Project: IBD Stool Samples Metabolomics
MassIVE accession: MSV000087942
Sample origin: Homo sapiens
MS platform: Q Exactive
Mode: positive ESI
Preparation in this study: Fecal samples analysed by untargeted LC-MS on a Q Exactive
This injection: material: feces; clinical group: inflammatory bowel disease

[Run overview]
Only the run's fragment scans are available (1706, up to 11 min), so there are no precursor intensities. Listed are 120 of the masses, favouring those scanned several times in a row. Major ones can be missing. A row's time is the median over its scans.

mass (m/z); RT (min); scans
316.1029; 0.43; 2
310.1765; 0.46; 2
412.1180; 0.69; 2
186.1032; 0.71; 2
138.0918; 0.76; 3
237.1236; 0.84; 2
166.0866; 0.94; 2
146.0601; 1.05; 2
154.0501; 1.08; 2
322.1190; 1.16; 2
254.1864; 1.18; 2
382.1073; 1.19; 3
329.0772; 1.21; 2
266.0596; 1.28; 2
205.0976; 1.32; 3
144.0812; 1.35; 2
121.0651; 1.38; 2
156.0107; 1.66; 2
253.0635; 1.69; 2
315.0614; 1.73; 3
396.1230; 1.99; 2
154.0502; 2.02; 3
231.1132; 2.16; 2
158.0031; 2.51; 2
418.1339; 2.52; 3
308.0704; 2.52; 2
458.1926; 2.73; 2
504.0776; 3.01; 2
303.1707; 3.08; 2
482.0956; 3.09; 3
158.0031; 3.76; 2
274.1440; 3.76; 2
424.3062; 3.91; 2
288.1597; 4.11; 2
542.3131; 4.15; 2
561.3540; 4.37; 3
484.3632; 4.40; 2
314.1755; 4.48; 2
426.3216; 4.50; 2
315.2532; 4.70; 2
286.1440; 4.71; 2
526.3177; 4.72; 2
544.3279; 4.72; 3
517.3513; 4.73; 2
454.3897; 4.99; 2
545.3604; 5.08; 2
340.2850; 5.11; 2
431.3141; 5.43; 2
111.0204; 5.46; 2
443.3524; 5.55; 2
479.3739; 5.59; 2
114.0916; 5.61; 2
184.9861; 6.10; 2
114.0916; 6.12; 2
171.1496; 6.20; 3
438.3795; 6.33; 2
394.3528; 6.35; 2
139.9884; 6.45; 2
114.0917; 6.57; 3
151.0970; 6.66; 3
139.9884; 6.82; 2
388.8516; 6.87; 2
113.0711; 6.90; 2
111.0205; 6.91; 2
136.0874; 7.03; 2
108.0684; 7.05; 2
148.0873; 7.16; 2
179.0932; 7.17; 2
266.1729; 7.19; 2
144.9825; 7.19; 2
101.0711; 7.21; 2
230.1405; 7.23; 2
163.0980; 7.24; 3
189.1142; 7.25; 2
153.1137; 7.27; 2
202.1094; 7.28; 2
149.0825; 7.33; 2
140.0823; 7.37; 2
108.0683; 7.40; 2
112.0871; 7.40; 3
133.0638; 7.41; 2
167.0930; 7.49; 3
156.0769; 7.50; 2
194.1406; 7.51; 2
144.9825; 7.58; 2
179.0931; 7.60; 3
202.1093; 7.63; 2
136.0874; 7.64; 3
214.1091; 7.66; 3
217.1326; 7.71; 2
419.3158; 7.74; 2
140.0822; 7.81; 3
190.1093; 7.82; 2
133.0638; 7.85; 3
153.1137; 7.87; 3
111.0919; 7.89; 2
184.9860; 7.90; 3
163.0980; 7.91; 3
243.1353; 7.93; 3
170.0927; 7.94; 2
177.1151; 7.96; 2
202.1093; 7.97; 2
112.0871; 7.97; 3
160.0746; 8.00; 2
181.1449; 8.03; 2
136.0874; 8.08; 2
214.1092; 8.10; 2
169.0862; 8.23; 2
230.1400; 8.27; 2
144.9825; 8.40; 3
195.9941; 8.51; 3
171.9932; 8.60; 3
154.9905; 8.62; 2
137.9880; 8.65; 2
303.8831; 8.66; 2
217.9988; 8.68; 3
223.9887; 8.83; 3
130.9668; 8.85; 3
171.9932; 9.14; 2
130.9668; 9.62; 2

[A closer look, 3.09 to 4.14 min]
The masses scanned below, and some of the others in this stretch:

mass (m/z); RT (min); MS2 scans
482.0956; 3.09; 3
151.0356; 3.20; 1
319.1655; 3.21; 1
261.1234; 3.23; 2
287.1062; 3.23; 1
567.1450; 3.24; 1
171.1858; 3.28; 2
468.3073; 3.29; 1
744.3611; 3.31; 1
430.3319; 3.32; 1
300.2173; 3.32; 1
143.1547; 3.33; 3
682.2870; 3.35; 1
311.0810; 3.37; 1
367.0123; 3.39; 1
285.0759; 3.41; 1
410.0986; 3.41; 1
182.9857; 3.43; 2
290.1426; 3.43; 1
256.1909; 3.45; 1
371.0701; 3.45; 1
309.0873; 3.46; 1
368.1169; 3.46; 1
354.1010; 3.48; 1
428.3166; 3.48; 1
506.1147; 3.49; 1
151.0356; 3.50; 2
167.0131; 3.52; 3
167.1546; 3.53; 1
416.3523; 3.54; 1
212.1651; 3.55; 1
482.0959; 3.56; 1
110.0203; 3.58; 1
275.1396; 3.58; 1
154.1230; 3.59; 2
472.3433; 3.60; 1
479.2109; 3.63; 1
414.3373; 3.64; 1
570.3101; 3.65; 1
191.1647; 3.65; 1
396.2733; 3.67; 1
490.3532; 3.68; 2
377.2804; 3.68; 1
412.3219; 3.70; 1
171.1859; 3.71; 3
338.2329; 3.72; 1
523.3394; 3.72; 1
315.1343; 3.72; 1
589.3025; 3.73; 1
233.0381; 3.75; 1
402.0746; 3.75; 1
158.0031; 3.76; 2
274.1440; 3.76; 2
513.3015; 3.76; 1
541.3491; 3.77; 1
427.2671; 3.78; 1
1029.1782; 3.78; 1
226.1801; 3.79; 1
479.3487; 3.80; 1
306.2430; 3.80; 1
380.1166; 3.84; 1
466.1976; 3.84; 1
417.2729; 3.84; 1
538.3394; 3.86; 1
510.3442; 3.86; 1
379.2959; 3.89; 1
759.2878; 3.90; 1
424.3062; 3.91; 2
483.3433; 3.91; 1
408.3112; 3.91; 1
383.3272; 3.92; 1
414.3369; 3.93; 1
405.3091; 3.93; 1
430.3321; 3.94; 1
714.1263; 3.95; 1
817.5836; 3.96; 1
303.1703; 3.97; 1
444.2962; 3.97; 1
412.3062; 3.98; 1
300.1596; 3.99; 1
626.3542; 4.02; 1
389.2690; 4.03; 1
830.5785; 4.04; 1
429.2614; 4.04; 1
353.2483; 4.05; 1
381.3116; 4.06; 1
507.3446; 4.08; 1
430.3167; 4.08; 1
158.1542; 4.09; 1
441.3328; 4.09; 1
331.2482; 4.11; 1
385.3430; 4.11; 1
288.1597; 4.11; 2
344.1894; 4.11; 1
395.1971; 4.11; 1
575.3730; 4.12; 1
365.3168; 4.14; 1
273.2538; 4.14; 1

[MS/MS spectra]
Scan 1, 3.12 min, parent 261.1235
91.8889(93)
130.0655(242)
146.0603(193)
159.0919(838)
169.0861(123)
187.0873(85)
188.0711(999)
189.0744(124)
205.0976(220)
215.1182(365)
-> The ion is C14H17N2O3+. Likely class: Carboxylic acids and derivatives.
Peak formulas, by exact mass: 130.0655: C9H8N+; 146.0603: C9H8NO+; 159.0919: C10H11N2+; 169.0861: C9H13O3+; 187.0873: C11H11N2O+; 188.0711: C11H10NO2+; 205.0976: C11H13N2O2+; 215.1182: C13H15N2O+

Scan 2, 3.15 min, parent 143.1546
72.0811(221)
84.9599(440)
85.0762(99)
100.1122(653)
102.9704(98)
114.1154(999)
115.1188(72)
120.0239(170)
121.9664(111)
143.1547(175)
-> C8H19N2+; most likely C8H18N2 as [M+H]+. No structure assigned.
Peak formulas, by exact mass: 72.0811: C4H10N+; 85.0762: C4H9N2+; 100.1122: C6H14N+; 143.1547: precursor

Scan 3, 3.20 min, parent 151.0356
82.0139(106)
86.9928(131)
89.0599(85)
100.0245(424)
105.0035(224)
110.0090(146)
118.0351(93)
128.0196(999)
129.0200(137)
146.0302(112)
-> Probably not a sample metabolite as such: magnesium adduct ion, MgC5H7N2O2+.

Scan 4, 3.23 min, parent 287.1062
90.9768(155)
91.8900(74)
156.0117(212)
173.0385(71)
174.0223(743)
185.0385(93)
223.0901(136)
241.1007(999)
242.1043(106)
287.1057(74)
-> Mass differences fit CH2O2 to 241.1007, CH2O2 + H2O to 223.0901. Candidate ion formulas, none certain: C12H19N2O4S+ 0.89. The first would be C12H18N2O4S as [M+H]+. Under C12H19N2O4S+: fragments: 241.1007 C11H17N2O2S+, 223.0901 C11H15N2OS+, 185.0385 C7H9N2O2S+, 174.0223 C6H8NO3S+, 173.0385 C6H9N2O2S+, 156.0117 C6H6NO2S+.

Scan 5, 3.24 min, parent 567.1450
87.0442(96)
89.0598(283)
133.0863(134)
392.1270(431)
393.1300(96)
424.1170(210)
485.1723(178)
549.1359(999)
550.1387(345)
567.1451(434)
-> Mass differences fit H2O to 549.1359. Fragments with one fitting formula: 133.0863 C6H13O3+, 89.0598 C4H9O2+, 87.0442 C4H7O2+.

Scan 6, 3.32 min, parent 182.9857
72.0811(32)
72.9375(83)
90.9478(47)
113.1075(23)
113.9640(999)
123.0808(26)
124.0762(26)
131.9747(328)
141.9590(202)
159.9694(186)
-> Reads as inorganic or metal-containing ion.

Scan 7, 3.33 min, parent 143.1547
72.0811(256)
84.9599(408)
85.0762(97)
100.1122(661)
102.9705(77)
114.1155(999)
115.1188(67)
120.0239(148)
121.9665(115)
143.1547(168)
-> C8H19N2+; most likely C8H18N2 as [M+H]+. No structure assigned.
Peak formulas, by exact mass: 72.0811: C4H10N+; 85.0762: C4H9N2+; 100.1122: C6H14N+; 143.1547: precursor

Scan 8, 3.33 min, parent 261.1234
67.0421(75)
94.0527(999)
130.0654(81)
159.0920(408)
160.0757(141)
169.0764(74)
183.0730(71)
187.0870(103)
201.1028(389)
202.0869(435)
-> Likely methyl (2S)-2-acetamido-3-(1H-indol-3-yl)propanoate, COC(=O)C(Cc1c[nH]c2ccccc12)NC(C)=O (C14H16N2O3, [M+H]+).
Possible structures for C14H16N2O3 [M+H]+ (probability): 0.79 methyl (2S)-2-acetamido-3-(1H-indol-3-yl)propanoate, COC(=O)C(Cc1c[nH]c2ccccc12)NC(C)=O; 0.03 N-acetyl-N-[2-(5-hydroxy-1H-indol-3-yl)ethyl]acetamide, CC(=O)N(CCc1c[nH]c2ccc(O)cc12)C(C)=O; 0.18 not listed
Peak formulas, by exact mass: 94.0527: C5H6N2+•; 130.0654: C9H8N+ indolylmethyl (quinolinium); 159.0920: C10H11N2+ tryptophan immonium; 160.0757: C10H10NO+; 169.0764: C11H9N2+; 187.0870: C11H11N2O+; 201.1028: C12H13N2O+; 202.0869: C12H12NO2+

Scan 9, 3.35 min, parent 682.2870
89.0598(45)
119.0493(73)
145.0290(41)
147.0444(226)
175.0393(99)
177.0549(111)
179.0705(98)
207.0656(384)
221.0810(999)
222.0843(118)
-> Ion formula probably C36H44NO12+. Another ion of the same compound would help confirm this.
Peak formulas, by exact mass: 89.0598: C4H9O2+; 119.0493: C8H7O+; 145.0290: C9H5O2+; 147.0444: C9H7O2+; 175.0393: C10H7O3+; 177.0549: C10H9O3+; 179.0705: C10H11O3+; 207.0656: C11H11O4+; 221.0810: C12H13O4+

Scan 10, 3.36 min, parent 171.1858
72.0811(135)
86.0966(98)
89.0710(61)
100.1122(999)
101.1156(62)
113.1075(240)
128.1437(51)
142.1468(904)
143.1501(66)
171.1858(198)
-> C10H23N2+; most likely C10H22N2 as [M+H]+. No structure assigned.
Possible structures for C10H22N2 [M+H]+ (probability): 0.17 N,N,N',N'-tetraethylethene-1,2-diamine, CCN(C=CN(CC)CC)CC; 0.83 not listed
Peak formulas, by exact mass: 72.0811: C4H10N+; 86.0966: C5H12N+; 100.1122: C6H14N+; 113.1075: C6H13N2+; 128.1437: C8H18N+; 171.1858: precursor

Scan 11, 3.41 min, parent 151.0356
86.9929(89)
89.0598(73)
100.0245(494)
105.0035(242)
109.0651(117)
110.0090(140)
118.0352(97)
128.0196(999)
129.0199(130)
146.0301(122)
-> Probably not a sample metabolite as such: magnesium adduct ion, MgC5H7N2O2+.

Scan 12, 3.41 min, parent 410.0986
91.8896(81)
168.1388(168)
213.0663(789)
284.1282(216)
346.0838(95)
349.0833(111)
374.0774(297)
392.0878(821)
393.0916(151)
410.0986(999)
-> C18H18F2N3O4S+ fits the precursor's mass; [M+H]+ of C18H17F2N3O4S. Structure not assigned.
Peak formulas, by exact mass: 213.0663: C12H9N2O2+; 284.1282: C17H18NO3+; 346.0838: C17H14F2N3OS+; 349.0833: C17H15F2N2O2S+; 374.0774: C18H14F2N3O2S+; 392.0878: C18H16F2N3O3S+; 410.0986: precursor

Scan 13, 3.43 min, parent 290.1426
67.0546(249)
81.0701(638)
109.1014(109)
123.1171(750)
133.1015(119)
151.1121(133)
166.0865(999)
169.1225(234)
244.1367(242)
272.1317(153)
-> C13H24NO4S+; most likely C13H23NO4S as [M+H]+. No structure assigned. Likely class: Carboxylic acids and derivatives.
Peak formulas, by exact mass: 67.0546: C5H7+; 81.0701: C6H9+; 109.1014: C8H13+; 123.1171: C9H15+; 133.1015: C10H13+; 151.1121: C10H15O+; 166.0865: C9H12NO2+; 169.1225: C10H17O2+; 244.1367: C12H22NO2S+; 272.1317: C13H22NO3S+

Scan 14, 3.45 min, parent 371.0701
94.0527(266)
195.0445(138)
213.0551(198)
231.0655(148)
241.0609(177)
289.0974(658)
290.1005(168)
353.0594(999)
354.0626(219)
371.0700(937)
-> Mass differences fit H2O to 353.0594. Candidate ion formulas, none certain: C18H15N2O5S+ 0.84. The first would be C18H14N2O5S as [M+H]+. Under C18H15N2O5S+: assigned ions: 353.0594 C18H13N2O4S+, 289.0974 C18H13N2O2+, 241.0609 C13H9N2O3+, 231.0655 C13H11O4+.

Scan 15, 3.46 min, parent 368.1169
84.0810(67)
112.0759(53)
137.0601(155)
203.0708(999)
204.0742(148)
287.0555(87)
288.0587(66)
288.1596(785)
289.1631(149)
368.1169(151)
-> C17H22NO6S+; most likely C17H21NO6S as [M+H]+. No structure assigned.
Possible structures for C17H21NO6S [M+H]+ (probability): 0.21 COc1cc(C=CC=CC(=O)N2CCCCC2)ccc1OS(=O)(=O)O (in silico); 0.79 not listed
Peak formulas, by exact mass: 84.0810: C5H10N+; 112.0759: C6H10NO+; 137.0601: C8H9O2+; 203.0708: C12H11O3+; 288.1596: C17H22NO3+; 368.1169: precursor

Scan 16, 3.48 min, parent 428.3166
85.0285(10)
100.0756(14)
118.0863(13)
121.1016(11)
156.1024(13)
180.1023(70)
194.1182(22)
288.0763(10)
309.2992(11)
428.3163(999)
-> Ion formula probably C27H42NO3+.
Peak formulas, by exact mass: 85.0285: C4H5O2+; 100.0756: C5H10NO+; 118.0863: C5H12NO2+; 121.1016: C9H13+; 156.1024: C8H14NO2+; 180.1023: C10H14NO2+; 194.1182: C11H16NO2+; 428.3163: precursor

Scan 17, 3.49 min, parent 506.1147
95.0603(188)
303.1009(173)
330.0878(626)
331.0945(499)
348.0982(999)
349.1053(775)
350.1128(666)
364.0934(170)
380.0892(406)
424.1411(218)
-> Fragments with one fitting formula: 95.0603 C5H7N2+.

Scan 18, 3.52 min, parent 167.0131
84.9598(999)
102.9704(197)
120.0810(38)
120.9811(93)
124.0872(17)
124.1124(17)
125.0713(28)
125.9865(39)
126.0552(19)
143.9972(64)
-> Reads as inorganic or metal-containing ion.

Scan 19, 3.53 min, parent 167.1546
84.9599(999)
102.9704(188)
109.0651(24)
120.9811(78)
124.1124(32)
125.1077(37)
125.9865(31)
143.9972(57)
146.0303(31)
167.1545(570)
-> Ion formula probably C10H19N2+. This spectrum alone may not be enough to confirm it. Much of the strong signal is not assigned to this ion.

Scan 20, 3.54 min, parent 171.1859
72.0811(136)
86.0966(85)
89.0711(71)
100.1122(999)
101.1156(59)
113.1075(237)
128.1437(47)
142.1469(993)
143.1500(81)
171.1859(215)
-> C10H23N2+; most likely C10H22N2 as [M+H]+. No structure assigned.
Possible structures for C10H22N2 [M+H]+ (probability): 0.17 N,N,N',N'-tetraethylethene-1,2-diamine, CCN(C=CN(CC)CC)CC; 0.83 not listed
Peak formulas, by exact mass: 72.0811: C4H10N+; 86.0966: C5H12N+; 100.1122: C6H14N+; 113.1075: C6H13N2+; 128.1437: C8H18N+; 171.1859: precursor

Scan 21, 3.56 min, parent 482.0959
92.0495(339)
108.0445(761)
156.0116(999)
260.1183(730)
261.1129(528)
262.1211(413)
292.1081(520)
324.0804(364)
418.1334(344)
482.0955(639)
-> Fragments with one fitting formula: 108.0445 C6H6NO+, 92.0495 C6H6N+.

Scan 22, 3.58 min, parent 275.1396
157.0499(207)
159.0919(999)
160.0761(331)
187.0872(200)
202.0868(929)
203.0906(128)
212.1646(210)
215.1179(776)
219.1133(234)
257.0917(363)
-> Level 3: related to the [M+H]+ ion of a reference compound, CCC(=O)NC(Cc1c[nH]c2ccccc12)C(=O)O, with +CH2 (+14.0157 Da). 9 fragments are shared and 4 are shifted. That gives C15H18N2O3 ([M+H]+). The scaffold is a hypothesis.
Peak formulas, by exact mass: 159.0919: C10H11N2+; 160.0761: C10H10NO+; 187.0872: C11H11N2O+; 202.0868: C12H12NO2+; 215.1179: C13H15N2O+; 219.1133: C12H15N2O2+

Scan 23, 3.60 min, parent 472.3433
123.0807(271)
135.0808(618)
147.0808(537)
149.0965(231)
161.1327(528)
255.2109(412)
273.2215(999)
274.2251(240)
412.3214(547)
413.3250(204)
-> The ion is C29H46NO4+.
Peak formulas, by exact mass: 123.0807: C8H11O+; 135.0808: C9H11O+; 147.0808: C10H11O+; 149.0965: C10H13O+; 161.1327: C12H17+; 255.2109: C19H27+; 273.2215: C19H29O+; 412.3214: C27H42NO2+

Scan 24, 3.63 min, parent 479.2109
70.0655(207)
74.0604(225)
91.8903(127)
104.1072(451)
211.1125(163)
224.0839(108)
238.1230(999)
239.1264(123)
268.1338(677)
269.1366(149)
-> C28H32ClN2O3+; most likely C28H31ClN2O3 as [M+H]+. No structure assigned. This scan alone may not settle the call.
Peak formulas, by exact mass: 70.0655: C4H8N+; 74.0604: C3H8NO+; 104.1072: C5H14NO+; 211.1125: C15H15O+; 224.0839: C12H15ClNO+; 238.1230: C16H16NO+; 268.1338: C17H18NO2+

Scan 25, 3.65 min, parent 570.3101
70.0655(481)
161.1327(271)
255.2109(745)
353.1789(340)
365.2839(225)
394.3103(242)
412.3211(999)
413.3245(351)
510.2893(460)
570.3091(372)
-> C29H48NO8S+; most likely C29H47NO8S as [M+H]+. No structure assigned.
Peak formulas, by exact mass: 70.0655: C4H8N+; 161.1327: C12H17+; 255.2109: C19H27+; 353.1789: C19H29O4S+; 365.2839: C26H37O+; 394.3103: C27H40NO+; 412.3211: C27H42NO2+; 510.2893: C27H44NO6S+; 570.3091: precursor

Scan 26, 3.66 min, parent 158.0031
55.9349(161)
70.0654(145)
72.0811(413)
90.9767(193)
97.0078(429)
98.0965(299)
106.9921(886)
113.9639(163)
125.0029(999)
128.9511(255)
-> Unknown.

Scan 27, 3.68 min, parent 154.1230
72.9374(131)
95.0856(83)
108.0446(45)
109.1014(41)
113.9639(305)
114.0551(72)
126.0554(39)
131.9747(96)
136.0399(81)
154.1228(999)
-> Ion formula probably C9H16NO+.

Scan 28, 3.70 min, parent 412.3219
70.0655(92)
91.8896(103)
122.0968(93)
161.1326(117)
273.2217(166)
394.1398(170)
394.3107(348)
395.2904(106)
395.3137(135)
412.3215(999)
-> The ion is C27H42NO2+.
Peak formulas, by exact mass: 70.0655: C4H8N+; 122.0968: C8H12N+; 161.1326: C12H17+; 273.2217: C19H29O+; 394.3107: C27H40NO+; 412.3215: precursor

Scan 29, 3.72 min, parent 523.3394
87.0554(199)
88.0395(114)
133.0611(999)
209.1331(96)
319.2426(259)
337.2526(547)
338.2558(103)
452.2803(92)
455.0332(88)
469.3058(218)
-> C28H46N2O7, [M+H]+: Asn-CA or an isomer (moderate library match). CC(CCC(=O)NC(CC(N)=O)C(=O)O)C1CCC2C3C(O)CC4CC(O)CCC4(C)C3CC(O)C12C.
Peak formulas, by exact mass: 87.0554: C3H7N2O+; 88.0395: C3H6NO2+; 133.0611: C4H9N2O3+; 209.1331: C16H17+; 452.2803: C28H38NO4+; 469.3058: C28H41N2O4+

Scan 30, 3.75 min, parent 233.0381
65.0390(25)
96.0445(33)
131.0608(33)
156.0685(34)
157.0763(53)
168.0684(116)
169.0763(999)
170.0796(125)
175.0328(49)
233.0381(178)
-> C11H9N2O2S+; most likely C11H8N2O2S as [M+H]+. No structure assigned.
Possible structures for C11H8N2O2S [M+H]+ (probability): 0.17 10H-pyrido[3,2-b][1,4]benzothiazine 5,5-dioxide, O=S1(=O)c2ccccc2Nc2ncccc21; 0.07 O=S1(=O)c2ccccc2N=C2C=CC=CN21 (in silico); 0.03 pyrido[2,1-c][1,2,4]benzothiadiazine 5,5-dioxide, O=S1(=O)N=C2C=CC=CN2c2ccccc21; 0.73 not listed
Peak formulas, by exact mass: 157.0763: C10H9N2+; 168.0684: C11H8N2+•; 169.0763: C11H9N2+; 175.0328: C9H7N2S+; 233.0381: precursor

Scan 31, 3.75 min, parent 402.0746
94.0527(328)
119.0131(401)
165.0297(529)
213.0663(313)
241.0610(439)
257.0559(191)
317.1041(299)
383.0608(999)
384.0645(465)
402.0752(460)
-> Reads as metal adduct ion.

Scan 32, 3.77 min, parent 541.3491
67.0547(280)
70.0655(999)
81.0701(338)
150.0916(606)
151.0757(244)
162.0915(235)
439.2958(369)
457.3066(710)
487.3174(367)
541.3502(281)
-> Ion formula probably C28H49N2O8+.
Peak formulas, by exact mass: 67.0547: C5H7+; 70.0655: C4H8N+; 81.0701: C6H9+; 150.0916: C9H12NO+; 151.0757: C9H11O2+; 162.0915: C10H12NO+; 439.2958: C27H39N2O3+; 457.3066: C27H41N2O4+; 487.3174: C28H43N2O5+; 541.3502: precursor

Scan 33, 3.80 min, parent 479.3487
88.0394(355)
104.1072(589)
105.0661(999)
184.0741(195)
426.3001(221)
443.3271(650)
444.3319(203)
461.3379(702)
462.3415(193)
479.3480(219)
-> Level 3: related to the [M+H]+ ion of Asn-UDCA, CC(CCC(=O)NC(CC(N)=O)C(=O)O)C1CCC2C3C(O)CC4CC(O)CCC4(C)C3CCC12C, with -CO (-27.9949 Da). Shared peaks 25, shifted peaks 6. Likely C27H46N2O5, observed as [M+H]+. The scaffold is a hypothesis.
Peak formulas, by exact mass: 88.0394: C3H6NO2+; 105.0661: C3H9N2O2+; 426.3001: C27H40NO3+; 443.3271: C27H43N2O3+; 461.3379: C27H45N2O4+; 479.3480: precursor

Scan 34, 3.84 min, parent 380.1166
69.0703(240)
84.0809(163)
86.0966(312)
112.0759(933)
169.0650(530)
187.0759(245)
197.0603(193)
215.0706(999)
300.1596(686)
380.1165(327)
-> C18H22NO6S+; most likely C18H21NO6S as [M+H]+. No structure assigned.
Peak formulas, by exact mass: 69.0703: C5H9+; 84.0809: C5H10N+; 86.0966: C5H12N+; 112.0759: C6H10NO+; 169.0650: C12H9O+; 187.0759: C12H11O2+; 197.0603: C13H9O2+; 215.0706: C13H11O3+; 300.1596: C18H22NO3+; 380.1165: precursor

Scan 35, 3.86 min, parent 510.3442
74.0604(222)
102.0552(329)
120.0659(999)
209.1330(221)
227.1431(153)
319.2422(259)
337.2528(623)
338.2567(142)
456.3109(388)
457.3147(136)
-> [M+H]+ of Thr-CA (C28H47NO7); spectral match. CC(O)C(NC(=O)CCC(C)C1CCC2C3C(O)CC4CC(O)CCC4(C)C3CC(O)C12C)C(=O)O Ambiguous: Thr-bMCA (CC(O)C(NC(=O)CCC(C)C1CCC2C3C(O)C(O)C4CC(O)CCC4(C)C3CCC12C)C(=O)O) fits too.
Peak formulas, by exact mass: 102.0552: C4H8NO2+; 120.0659: C4H10NO3+; 209.1330: C16H17+; 227.1431: C16H19O+; 456.3109: C28H42NO4+

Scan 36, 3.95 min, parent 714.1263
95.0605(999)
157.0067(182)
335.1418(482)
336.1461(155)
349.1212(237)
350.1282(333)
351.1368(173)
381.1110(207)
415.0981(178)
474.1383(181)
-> Fragments with one fitting formula: 95.0605 C5H7N2+.

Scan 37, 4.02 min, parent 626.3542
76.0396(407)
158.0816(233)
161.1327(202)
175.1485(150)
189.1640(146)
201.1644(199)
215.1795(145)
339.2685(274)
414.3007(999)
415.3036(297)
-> C32H52NO11+; most likely C32H51NO11 as [M+H]+. No structure assigned.
Possible structures for C32H51NO11 [M+H]+ (probability): 0.17 Glycochenodeoxycholic acid 3-glucuronide, CC(CCC(=O)NCC(=O)O)C1CCC2C3C(O)CC4CC(OC5OC(C(=O)O)C(O)C(O)C5O)CCC4(C)C3CCC12C; 0.12 CC(CCC(=O)NCC(=O)O)C1CCC2C3CCC4CC(OC5OC(C(=O)O)C(O)C(O)C5O)CCC4(C)C3CC(O)C12C (in silico); 0.71 not listed
Peak formulas, by exact mass: 76.0396: C2H6NO2+; 158.0816: C7H12NO3+; 161.1327: C12H17+; 175.1485: C13H19+; 189.1640: C14H21+; 201.1644: C15H21+; 215.1795: C16H23+; 339.2685: C24H35O+; 414.3007: C26H40NO3+

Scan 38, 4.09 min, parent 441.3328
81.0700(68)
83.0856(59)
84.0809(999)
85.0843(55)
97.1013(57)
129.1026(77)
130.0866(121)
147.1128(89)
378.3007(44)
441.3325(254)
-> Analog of FA 18:3 amide of lysine; mass difference +34.0055, +H2O2. 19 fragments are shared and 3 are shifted. That gives C24H44N2O5 ([M+H]+). The formula is firmer than the structure.
Peak formulas, by exact mass: 81.0700: C6H9+; 84.0809: C5H10N+; 129.1026: C6H13N2O+; 130.0866: C6H12NO2+; 147.1128: C6H15N2O2+; 378.3007: C23H40NO3+; 441.3325: precursor

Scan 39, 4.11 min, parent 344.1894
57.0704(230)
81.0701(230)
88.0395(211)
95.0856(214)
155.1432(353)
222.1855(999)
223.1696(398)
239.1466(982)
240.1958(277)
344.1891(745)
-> C17H30NO4S+; most likely C17H29NO4S as [M+H]+. No structure assigned.
Peak formulas, by exact mass: 57.0704: C4H9+; 81.0701: C6H9+; 88.0395: C3H6NO2+; 95.0856: C7H11+; 155.1432: C10H19O+; 222.1855: C14H24NO+; 223.1696: C14H23O2+; 239.1466: C14H23OS+; 240.1958: C14H26NO2+; 344.1891: precursor

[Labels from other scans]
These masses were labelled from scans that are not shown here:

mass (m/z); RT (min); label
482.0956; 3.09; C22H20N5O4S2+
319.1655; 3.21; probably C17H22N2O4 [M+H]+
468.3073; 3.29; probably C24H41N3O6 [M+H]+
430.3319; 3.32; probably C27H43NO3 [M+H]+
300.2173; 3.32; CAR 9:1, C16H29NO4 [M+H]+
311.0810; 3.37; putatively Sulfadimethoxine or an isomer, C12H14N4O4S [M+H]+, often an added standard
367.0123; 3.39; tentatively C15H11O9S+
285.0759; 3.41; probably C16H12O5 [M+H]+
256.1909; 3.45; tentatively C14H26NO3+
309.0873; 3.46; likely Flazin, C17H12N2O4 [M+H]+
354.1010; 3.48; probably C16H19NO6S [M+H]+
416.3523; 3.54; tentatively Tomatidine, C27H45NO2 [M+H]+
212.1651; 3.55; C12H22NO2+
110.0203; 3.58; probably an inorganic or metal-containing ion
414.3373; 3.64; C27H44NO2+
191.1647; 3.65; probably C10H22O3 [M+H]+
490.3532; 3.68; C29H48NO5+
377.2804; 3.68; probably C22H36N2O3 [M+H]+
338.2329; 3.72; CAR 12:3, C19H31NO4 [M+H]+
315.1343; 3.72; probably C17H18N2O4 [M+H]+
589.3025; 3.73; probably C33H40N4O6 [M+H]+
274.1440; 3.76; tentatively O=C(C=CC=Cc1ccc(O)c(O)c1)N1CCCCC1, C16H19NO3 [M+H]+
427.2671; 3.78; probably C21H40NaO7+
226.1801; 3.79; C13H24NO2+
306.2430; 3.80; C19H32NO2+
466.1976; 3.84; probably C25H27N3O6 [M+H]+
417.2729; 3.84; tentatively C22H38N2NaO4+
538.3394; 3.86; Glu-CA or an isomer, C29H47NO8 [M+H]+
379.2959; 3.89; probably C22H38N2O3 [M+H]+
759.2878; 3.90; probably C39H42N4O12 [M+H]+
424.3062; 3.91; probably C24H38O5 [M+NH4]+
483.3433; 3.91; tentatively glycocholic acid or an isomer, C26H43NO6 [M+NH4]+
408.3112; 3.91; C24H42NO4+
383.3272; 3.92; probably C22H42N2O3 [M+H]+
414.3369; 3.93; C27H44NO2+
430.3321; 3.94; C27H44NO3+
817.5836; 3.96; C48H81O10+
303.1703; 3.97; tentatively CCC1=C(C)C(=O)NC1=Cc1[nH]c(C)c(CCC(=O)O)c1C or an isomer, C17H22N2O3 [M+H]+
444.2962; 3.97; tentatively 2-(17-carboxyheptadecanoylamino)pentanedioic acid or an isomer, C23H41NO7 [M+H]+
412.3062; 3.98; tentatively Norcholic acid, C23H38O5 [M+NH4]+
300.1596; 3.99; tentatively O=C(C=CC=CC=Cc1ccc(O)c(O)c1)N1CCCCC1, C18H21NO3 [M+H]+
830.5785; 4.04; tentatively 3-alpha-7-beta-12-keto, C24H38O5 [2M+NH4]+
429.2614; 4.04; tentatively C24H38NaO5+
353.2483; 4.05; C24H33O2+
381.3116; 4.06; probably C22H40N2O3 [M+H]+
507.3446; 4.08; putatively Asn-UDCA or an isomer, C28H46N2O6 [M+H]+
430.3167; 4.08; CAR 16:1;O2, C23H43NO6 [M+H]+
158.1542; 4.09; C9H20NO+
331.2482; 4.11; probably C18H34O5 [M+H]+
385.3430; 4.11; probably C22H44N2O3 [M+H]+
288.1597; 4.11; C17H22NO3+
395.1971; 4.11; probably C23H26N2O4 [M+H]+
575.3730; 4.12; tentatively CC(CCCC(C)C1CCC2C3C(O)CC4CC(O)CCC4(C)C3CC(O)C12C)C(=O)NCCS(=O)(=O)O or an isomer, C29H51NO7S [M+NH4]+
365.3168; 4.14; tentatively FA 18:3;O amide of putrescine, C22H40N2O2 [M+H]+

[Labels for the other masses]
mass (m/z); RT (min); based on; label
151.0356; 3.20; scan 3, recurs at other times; probably a magnesium adduct ion (perhaps background, or a peak's tail)
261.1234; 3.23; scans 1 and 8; likely methyl (2S)-2-acetamido-3-(1H-indol-3-yl)propanoate, C14H16N2O3 [M+H]+
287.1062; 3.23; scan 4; unknown
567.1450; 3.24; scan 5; unknown
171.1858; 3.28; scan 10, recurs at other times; probably C10H22N2 [M+H]+ (perhaps background, or a peak's tail)
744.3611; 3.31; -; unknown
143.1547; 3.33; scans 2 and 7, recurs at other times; probably C8H18N2 [M+H]+ (perhaps background, or a peak's tail)
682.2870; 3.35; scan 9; tentatively C36H44NO12+
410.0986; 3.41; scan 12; probably C18H17F2N3O4S [M+H]+
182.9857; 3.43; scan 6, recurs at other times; probably an inorganic or metal-containing ion (perhaps background, or a peak's tail)
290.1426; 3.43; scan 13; probably C13H23NO4S [M+H]+
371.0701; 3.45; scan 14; unknown
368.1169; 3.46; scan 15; probably C17H21NO6S [M+H]+
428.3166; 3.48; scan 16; tentatively C27H42NO3+
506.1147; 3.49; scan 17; unknown
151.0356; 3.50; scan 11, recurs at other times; probably a magnesium adduct ion (perhaps background, or a peak's tail)
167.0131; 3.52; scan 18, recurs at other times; probably an inorganic or metal-containing ion (perhaps background, or a peak's tail)
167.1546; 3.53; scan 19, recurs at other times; tentatively C10H19N2+ (the spectrum may be mixed) (perhaps background, or a peak's tail)
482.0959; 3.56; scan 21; unknown
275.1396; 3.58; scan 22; probably C15H18N2O3 [M+H]+
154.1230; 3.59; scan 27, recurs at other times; tentatively C9H16NO+ (perhaps background, or a peak's tail)
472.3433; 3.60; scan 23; C29H46NO4+
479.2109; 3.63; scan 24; probably C28H31ClN2O3 [M+H]+
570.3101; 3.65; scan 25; probably C29H47NO8S [M+H]+
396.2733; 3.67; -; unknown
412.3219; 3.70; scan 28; C27H42NO2+
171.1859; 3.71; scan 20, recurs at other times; probably C10H22N2 [M+H]+ (perhaps background, or a peak's tail)
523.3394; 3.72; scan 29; tentatively Asn-CA or an isomer, C28H46N2O7 [M+H]+
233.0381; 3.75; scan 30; probably C11H8N2O2S [M+H]+
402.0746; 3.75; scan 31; probably a metal adduct ion
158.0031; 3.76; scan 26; unknown
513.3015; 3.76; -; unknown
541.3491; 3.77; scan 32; tentatively C28H49N2O8+
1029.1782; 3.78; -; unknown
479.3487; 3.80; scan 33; probably C27H46N2O5 [M+H]+
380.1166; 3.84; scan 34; probably C18H21NO6S [M+H]+
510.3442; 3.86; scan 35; putatively Thr-CA or an isomer, C28H47NO7 [M+H]+
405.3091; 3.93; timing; probably [M+Na]+ of the molecule that gives 383.3272 (C22H42N2O3)
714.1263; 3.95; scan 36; unknown
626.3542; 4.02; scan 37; probably C32H51NO11 [M+H]+
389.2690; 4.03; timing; probably [M+H-H2O]+ of the molecule that gives 830.5785 (tentatively 3-alpha-7-beta-12-keto)
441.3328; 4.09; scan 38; probably C24H44N2O5 [M+H]+
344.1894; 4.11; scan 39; probably C17H29NO4S [M+H]+
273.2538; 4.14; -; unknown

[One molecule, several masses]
- At 3.92 min, 2 masses probably come from one molecule, C22H42N2O3: 383.3272 [M+H]+ and 405.3091 [M+Na]+.
- At 4.04 min, 2 masses probably come from one molecule, tentatively 3-alpha-7-beta-12-keto (C24H38O5): 830.5785 [2M+NH4]+ and 389.2690 [M+H-H2O]+.